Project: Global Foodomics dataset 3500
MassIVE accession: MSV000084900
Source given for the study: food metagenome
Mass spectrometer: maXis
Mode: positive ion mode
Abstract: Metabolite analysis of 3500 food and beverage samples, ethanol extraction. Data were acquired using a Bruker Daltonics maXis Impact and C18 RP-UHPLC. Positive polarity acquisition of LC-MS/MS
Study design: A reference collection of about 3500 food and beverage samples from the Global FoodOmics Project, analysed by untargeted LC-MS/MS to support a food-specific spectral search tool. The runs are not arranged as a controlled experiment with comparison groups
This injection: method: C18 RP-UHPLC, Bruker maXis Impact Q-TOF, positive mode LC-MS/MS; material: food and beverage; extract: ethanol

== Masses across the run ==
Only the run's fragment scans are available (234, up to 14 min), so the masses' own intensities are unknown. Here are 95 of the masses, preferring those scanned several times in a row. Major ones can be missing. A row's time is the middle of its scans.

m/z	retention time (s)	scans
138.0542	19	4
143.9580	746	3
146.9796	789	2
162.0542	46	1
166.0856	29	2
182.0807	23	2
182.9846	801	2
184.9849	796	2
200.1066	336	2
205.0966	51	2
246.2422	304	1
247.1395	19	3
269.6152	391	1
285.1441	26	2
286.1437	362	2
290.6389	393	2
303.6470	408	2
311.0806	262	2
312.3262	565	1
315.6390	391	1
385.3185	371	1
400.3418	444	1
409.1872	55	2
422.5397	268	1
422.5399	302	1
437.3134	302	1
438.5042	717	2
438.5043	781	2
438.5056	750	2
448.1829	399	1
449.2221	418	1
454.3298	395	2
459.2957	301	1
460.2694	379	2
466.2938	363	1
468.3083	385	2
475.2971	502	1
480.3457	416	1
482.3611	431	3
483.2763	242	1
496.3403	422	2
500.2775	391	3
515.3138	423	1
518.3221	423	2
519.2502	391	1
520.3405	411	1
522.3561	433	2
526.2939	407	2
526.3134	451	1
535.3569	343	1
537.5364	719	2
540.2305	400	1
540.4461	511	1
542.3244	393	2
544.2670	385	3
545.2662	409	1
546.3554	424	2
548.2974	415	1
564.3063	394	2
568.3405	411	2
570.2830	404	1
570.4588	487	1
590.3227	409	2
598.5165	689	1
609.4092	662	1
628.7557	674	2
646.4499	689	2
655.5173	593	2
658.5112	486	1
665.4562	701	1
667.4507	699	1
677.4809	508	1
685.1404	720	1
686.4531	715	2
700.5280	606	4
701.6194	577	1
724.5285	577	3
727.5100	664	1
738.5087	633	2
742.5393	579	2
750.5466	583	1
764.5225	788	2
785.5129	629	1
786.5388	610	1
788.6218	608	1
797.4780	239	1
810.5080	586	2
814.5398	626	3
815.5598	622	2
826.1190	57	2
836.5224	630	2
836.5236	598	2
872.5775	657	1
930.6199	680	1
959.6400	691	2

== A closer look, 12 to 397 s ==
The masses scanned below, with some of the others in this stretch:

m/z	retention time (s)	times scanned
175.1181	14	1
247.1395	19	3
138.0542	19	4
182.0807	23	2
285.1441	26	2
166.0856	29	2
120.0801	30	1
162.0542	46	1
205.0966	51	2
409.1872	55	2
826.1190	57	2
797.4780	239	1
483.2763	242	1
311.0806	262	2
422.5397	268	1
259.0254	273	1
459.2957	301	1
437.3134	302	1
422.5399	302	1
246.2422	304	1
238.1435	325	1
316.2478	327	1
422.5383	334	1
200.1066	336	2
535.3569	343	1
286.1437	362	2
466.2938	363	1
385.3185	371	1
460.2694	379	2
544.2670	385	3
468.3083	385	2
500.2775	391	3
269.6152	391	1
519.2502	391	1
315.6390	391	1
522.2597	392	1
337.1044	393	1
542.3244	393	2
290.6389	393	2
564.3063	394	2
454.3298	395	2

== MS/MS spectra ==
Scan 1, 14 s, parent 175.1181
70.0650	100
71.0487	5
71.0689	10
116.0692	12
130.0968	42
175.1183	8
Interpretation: Likely Arginine, NC(N)=NCCCC(N)C(=O)O (C6H14N4O2, [M+H]+). Estimated probability 0.85. Likely class: Carboxylic acids and derivatives.
Fragment ions:
  175.1183 C6H15N4O2+ precursor
  130.0968 C5H12N3O+
  116.0692 C5H10NO2+ from *CCCC(N)C(=O)O
  71.0487 C4H7O+
  70.0650 C4H8N+
Chance of each structure for C6H14N4O2 [M+H]+:
  Arginine, NC(N)=NCCCC(N)C(=O)O 85%
  none of these 15%

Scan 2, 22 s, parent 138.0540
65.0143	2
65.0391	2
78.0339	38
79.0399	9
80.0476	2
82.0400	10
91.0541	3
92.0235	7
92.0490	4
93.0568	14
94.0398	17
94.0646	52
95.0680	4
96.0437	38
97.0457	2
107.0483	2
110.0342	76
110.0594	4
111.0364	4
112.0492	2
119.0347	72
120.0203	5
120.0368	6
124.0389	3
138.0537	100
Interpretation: Ion formula C7H8NO2+; adduct and structure open. Estimated probability 1.00. Likely class: Pyridines and derivatives.
Fragment ions:
  138.0537 C7H8NO2+ precursor
  110.0594 C6H8NO+
  96.0437 C5H6NO+
  94.0646 C6H8N+
  94.0398 C6H6O+•
  93.0568 C6H7N+•
  92.0490 C6H6N+
  78.0339 C5H4N+

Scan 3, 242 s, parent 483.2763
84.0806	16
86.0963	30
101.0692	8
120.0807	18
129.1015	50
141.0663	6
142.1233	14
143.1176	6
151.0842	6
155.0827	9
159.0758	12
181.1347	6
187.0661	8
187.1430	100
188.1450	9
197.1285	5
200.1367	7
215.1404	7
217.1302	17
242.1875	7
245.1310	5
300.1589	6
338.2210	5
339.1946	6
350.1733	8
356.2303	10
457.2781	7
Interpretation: By mass alone: 143.1176 C7H15N2O+, 120.0807 C8H10N+, 86.0963 C5H12N+, 84.0806 C5H10N+.

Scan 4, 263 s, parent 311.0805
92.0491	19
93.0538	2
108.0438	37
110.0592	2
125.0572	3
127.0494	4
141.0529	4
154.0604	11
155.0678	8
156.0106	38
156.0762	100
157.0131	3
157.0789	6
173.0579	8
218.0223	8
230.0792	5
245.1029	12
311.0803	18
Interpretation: Likely Sulfadimethoxine, COc1cc(NS(=O)(=O)c2ccc(N)cc2)nc(OC)n1 (C12H14N4O4S, [M+H]+). Estimated probability 0.79. Likely class: Benzene and substituted derivatives.
Fragment ions:
  311.0803 C12H15N4O4S+ precursor
  245.1029 C12H13N4O2+
  218.0223 C6H8N3O4S+ from *S(=O)(=O)Nc1cc(OC)nc(OC)n1
  156.0762 C6H10N3O2+ from *Nc1cc(OC)nc(OC)n1
  156.0106 C6H6NO2S+ from *S(=O)(=O)c1ccc(N)cc1
  154.0604 C6H8N3O2+ from *Nc1cc(OC)nc(OC)n1
  108.0438 C6H6NO+
  92.0491 C6H6N+ from *c1ccc(N)cc1
Chance of each structure for C12H14N4O4S [M+H]+:
  Sulfadimethoxine, COc1cc(NS(=O)(=O)c2ccc(N)cc2)nc(OC)n1 79%
  sulphamoprine, COc1cc(OC)nc(NS(=O)(=O)c2ccc(N)cc2)n1 9%
  Sulfadoxine, COc1ncnc(NS(=O)(=O)c2ccc(N)cc2)c1OC 5%
  none of these 7%

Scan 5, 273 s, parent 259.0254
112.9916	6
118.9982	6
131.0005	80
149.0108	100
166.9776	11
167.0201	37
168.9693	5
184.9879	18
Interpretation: Reads as metal adduct ion. Estimated probability 0.82.

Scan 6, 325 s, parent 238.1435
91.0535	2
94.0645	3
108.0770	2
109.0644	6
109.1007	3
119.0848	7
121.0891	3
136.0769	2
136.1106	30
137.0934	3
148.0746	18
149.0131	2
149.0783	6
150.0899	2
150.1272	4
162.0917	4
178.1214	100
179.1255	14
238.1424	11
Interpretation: Likely formula C13H19NO3 ([M+H]+, ion C13H20NO3+). Estimated probability 0.85.
Fragment ions:
  238.1424 C13H20NO3+ precursor
  178.1214 C11H16NO+
  150.1272 C10H16N+
  148.0746 C9H10NO+
  136.1106 C9H14N+
  119.0848 C9H11+
  109.0644 C7H9O+

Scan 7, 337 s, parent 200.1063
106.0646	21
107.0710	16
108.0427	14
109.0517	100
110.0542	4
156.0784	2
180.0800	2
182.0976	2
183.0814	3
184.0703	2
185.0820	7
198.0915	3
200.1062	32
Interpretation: Likely formula C13H13NO ([M+H]+, ion C13H14NO+). Estimated probability 0.90. Likely class: Benzene and substituted derivatives. This scan alone may not settle the call.
Fragment ions:
  200.1062 C13H14NO+ precursor
  109.0517 C6H7NO+•
  106.0646 C7H8N+

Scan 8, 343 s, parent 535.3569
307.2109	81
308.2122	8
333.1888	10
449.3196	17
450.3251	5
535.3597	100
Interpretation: Formula candidates: C30H51N2O4S+ 0.23.

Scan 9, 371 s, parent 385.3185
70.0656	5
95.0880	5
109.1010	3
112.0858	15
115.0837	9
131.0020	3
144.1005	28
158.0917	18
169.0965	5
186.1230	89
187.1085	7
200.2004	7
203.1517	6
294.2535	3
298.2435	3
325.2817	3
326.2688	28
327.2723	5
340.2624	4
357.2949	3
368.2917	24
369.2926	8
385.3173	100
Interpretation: [M+H]+ of C20H40N4O3; probably Ethyl lauroyl arginate, CCCCCCCCCCCC(=O)NC(CCCN=C(N)N)C(=O)OCC or a near isomer. Estimated probability 0.79. Likely class: Carboxylic acids and derivatives.
Fragment ions:
  385.3173 C20H41N4O3+ precursor
  326.2688 C19H36NO3+
  200.2004 C12H26NO+
  186.1230 C8H16N3O2+
  169.0965 C8H13N2O2+
  158.0917 C6H12N3O2+
  144.1005 C7H14NO2+
  112.0858 C5H10N3+
  70.0656 C4H8N+

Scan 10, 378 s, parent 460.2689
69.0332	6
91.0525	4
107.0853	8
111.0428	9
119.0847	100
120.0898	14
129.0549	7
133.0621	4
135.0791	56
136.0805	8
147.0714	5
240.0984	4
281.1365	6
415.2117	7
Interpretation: By mass alone: 129.0549 C6H9O3+, 119.0847 C9H11+, 107.0853 C8H11+. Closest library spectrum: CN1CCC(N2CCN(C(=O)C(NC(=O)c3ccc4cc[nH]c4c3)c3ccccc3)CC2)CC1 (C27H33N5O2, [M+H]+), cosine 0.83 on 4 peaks; too weak to name it.

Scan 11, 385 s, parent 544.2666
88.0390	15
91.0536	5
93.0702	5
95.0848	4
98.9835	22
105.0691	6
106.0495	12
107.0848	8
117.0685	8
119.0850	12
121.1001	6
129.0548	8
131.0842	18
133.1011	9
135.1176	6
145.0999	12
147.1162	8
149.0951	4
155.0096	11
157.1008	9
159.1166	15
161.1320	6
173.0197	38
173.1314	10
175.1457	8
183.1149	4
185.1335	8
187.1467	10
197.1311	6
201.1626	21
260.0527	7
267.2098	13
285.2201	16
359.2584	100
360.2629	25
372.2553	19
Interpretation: A weak lead: LPS 20:5, C26H42NO9P, [M+H]+. Estimated probability 0.67.
Fragment ions:
  359.2584 C23H35O3+
  285.2201 C20H29O+
  267.2098 C20H27+
  201.1626 C15H21+
  197.1311 C15H17+
  187.1467 C14H19+
  183.1149 C14H15+
  173.1314 C13H17+
  173.0197 C3H10O6P+
  161.1320 C12H17+
  159.1166 C12H15+
  157.1008 C12H13+
  155.0096 C3H8O5P+
  149.0951 C10H13O+
  147.1162 C11H15+
  145.0999 C11H13+
  133.1011 C10H13+
  131.0842 C10H11+
  129.0548 C6H9O3+
  121.1001 C9H13+
  119.0850 C9H11+
  117.0685 C9H9+
  107.0848 C8H11+
  106.0495 C3H8NO3+
  105.0691 C8H9+
  98.9835 H4O4P+
  95.0848 C7H11+
  93.0702 C7H9+
  91.0536 C7H7+
  88.0390 C3H6NO2+

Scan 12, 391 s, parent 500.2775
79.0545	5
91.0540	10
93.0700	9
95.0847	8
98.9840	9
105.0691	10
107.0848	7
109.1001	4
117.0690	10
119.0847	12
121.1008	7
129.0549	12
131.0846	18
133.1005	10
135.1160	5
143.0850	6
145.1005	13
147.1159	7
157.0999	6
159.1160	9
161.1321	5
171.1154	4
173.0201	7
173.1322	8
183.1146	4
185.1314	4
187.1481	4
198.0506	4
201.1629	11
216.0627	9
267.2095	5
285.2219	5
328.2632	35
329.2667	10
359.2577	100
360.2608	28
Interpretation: Fragments are those of a lysophosphatidylethanolamine. Mass fits LPE 20:5, C25H42NO7P, as [M+H]+. The chain is known only by its carbons and double bonds.
Fragment ions:
  359.2577 C23H35O3+
  328.2632 C22H34NO+
  267.2095 C20H27+
  216.0627 C5H15NO6P+
  201.1629 C15H21+
  198.0506 C5H13NO5P+
  187.1481 C14H19+
  185.1314 C14H17+
  173.1322 C13H17+
  173.0201 C3H10O6P+
  161.1321 C12H17+
  159.1160 C12H15+
  157.0999 C12H13+
  147.1159 C11H15+
  145.1005 C11H13+
  143.0850 C11H11+
  135.1160 C10H15+
  133.1005 C10H13+
  131.0846 C10H11+
  129.0549 C6H9O3+
  121.1008 C9H13+
  119.0847 C9H11+
  117.0690 C9H9+
  107.0848 C8H11+
  105.0691 C8H9+
  98.9840 H4O4P+
  95.0847 C7H11+
  93.0700 C7H9+
  91.0540 C7H7+
  79.0545 C6H7+

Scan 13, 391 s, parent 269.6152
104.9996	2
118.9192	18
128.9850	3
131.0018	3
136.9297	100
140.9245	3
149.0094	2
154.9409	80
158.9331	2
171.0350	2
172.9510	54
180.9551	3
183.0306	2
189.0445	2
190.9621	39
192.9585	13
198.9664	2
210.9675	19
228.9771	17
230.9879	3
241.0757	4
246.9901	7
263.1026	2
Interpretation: Reads as inorganic or metal-containing ion. Estimated probability 0.80.

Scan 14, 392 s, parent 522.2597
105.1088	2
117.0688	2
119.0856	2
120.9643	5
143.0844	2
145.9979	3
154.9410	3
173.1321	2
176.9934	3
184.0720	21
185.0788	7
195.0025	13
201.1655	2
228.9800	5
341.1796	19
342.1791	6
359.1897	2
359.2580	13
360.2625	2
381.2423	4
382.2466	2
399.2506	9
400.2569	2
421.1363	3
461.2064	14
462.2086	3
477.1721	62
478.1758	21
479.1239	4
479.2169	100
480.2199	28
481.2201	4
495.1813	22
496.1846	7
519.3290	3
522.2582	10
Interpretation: Appears at about the same time as scan 12, and the two masses fit one molecule, C25H42NO7P, as [M+H]+ there and [M+Na]+ here. A weak lead: LPE 20:5, C25H42NO7P, [M+Na]+. Estimated probability 0.53.
Fragment ions:
  522.2582 C25H42NNaO7P+ precursor
  479.2169 C23H37NaO7P+
  461.2064 C23H35NaO6P+
  359.2580 C23H35O3+
  195.0025 C3H9NaO6P+

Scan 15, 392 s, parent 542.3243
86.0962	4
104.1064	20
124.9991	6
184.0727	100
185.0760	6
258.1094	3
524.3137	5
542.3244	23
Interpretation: Level 3: LPC 20:5 | C28H48NO7P | [M+H]+.
Fragment ions:
  542.3244 C28H49NO7P+ precursor
  524.3137 C28H47NO6P+
  184.0727 C5H15NO4P+
  124.9991 C2H6O4P+
  104.1064 C5H14NO+

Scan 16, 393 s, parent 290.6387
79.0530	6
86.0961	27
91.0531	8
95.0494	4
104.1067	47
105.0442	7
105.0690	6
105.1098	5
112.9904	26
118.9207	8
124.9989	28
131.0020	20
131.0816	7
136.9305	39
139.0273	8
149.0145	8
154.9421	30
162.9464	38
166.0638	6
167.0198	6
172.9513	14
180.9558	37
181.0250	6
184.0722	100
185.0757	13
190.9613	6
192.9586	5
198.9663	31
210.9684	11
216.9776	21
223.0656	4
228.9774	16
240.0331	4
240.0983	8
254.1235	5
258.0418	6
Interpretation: By mass alone: 86.0961 C5H12N+.

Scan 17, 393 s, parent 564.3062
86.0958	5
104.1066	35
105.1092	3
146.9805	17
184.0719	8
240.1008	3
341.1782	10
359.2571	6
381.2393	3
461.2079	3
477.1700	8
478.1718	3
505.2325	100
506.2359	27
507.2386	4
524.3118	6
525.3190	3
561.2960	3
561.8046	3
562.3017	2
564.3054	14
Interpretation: Elutes with scan 15, and together they fit one molecule, C28H48NO7P, as [M+H]+ there and [M+Na]+ here. Probably LPC 20:5, C28H48NO7P, as [M+Na]+. Estimated probability 0.72.
Fragment ions:
  505.2325 C25H39NaO7P+
  359.2571 C23H35O3+
  146.9805 C2H5NaO4P+
  104.1066 C5H14NO+
  86.0958 C5H12N+

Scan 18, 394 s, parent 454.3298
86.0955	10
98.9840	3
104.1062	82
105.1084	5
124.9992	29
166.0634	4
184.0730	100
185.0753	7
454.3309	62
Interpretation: Formula candidates: C22H49NO6P+ 0.84. If right, neutral C22H48NO6P, [M+H]+. If C22H49NO6P+: peaks explained: 184.0730 C5H15NO4P+, 124.9992 C2H6O4P+, 104.1062 C5H14NO+, 86.0955 C5H12N+. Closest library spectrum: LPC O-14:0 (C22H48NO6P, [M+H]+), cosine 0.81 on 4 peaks; too weak to name it.

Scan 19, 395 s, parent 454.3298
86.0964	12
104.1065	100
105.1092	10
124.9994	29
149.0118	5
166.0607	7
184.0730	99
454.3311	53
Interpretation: By mass alone: 104.1065 C5H14NO+, 86.0964 C5H12N+. Formula candidates: C22H49NO6P+ 0.40. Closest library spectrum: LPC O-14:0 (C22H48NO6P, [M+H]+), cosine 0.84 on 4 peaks; too weak to name it.

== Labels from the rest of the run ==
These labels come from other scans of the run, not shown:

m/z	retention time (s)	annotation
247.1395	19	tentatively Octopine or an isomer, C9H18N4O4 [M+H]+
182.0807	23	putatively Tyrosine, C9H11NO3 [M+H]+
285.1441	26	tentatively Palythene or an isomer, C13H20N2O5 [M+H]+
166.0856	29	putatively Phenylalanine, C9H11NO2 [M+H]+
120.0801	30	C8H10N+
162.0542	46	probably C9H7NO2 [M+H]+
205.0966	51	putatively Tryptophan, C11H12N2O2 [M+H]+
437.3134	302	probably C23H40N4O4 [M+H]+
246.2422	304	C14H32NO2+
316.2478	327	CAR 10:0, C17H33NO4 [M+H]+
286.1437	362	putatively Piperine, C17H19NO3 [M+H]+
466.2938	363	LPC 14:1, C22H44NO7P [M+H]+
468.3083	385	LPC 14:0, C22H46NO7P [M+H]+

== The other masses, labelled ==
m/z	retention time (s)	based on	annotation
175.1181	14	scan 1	likely Arginine, C6H14N4O2 [M+H]+
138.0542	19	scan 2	C7H8NO2+
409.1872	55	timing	probably [2M+H]+ of the molecule that gives 205.0966 (putatively Tryptophan)
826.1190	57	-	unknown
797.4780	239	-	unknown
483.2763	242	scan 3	unknown
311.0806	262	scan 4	likely Sulfadimethoxine, C12H14N4O4S [M+H]+, often an added standard
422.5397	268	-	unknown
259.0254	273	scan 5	probably a metal adduct ion
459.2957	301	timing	probably [M+Na]+ of the molecule that gives 437.3134 (C23H40N4O4)
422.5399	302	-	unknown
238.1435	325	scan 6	probably C13H19NO3 [M+H]+
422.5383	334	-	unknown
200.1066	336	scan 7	probably C13H13NO [M+H]+
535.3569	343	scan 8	unknown
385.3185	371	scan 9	likely Ethyl lauroyl arginate or an isomer, C20H40N4O3 [M+H]+
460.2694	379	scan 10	unknown
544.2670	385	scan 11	tentatively LPS 20:5, C26H42NO9P [M+H]+
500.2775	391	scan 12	LPE 20:5, C25H42NO7P [M+H]+
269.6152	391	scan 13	probably an inorganic or metal-containing ion
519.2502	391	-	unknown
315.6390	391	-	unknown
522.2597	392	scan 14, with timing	probably [M+Na]+ of the molecule that gives 500.2775 (LPE 20:5)
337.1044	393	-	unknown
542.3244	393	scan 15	LPC 20:5, C28H48NO7P [M+H]+
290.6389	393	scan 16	unknown
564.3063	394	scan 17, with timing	probably [M+Na]+ of the molecule that gives 542.3244 (LPC 20:5)
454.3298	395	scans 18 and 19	unknown

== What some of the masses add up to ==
- At 51 s, 2 masses probably come from one molecule, putatively Tryptophan (C11H12N2O2): 205.0966 [M+H]+ and 409.1872 [2M+H]+.
- At 302 s, 2 masses probably come from one molecule, C23H40N4O4: 437.3134 [M+H]+ and 459.2957 [M+Na]+.
- At 391 s, 2 masses probably come from one molecule, LPE 20:5 (C25H42NO7P): 500.2775 [M+H]+ and 522.2597 [M+Na]+.
- At 393 s, 2 masses probably come from one molecule, LPC 20:5 (C28H48NO7P): 542.3244 [M+H]+ and 564.3063 [M+Na]+.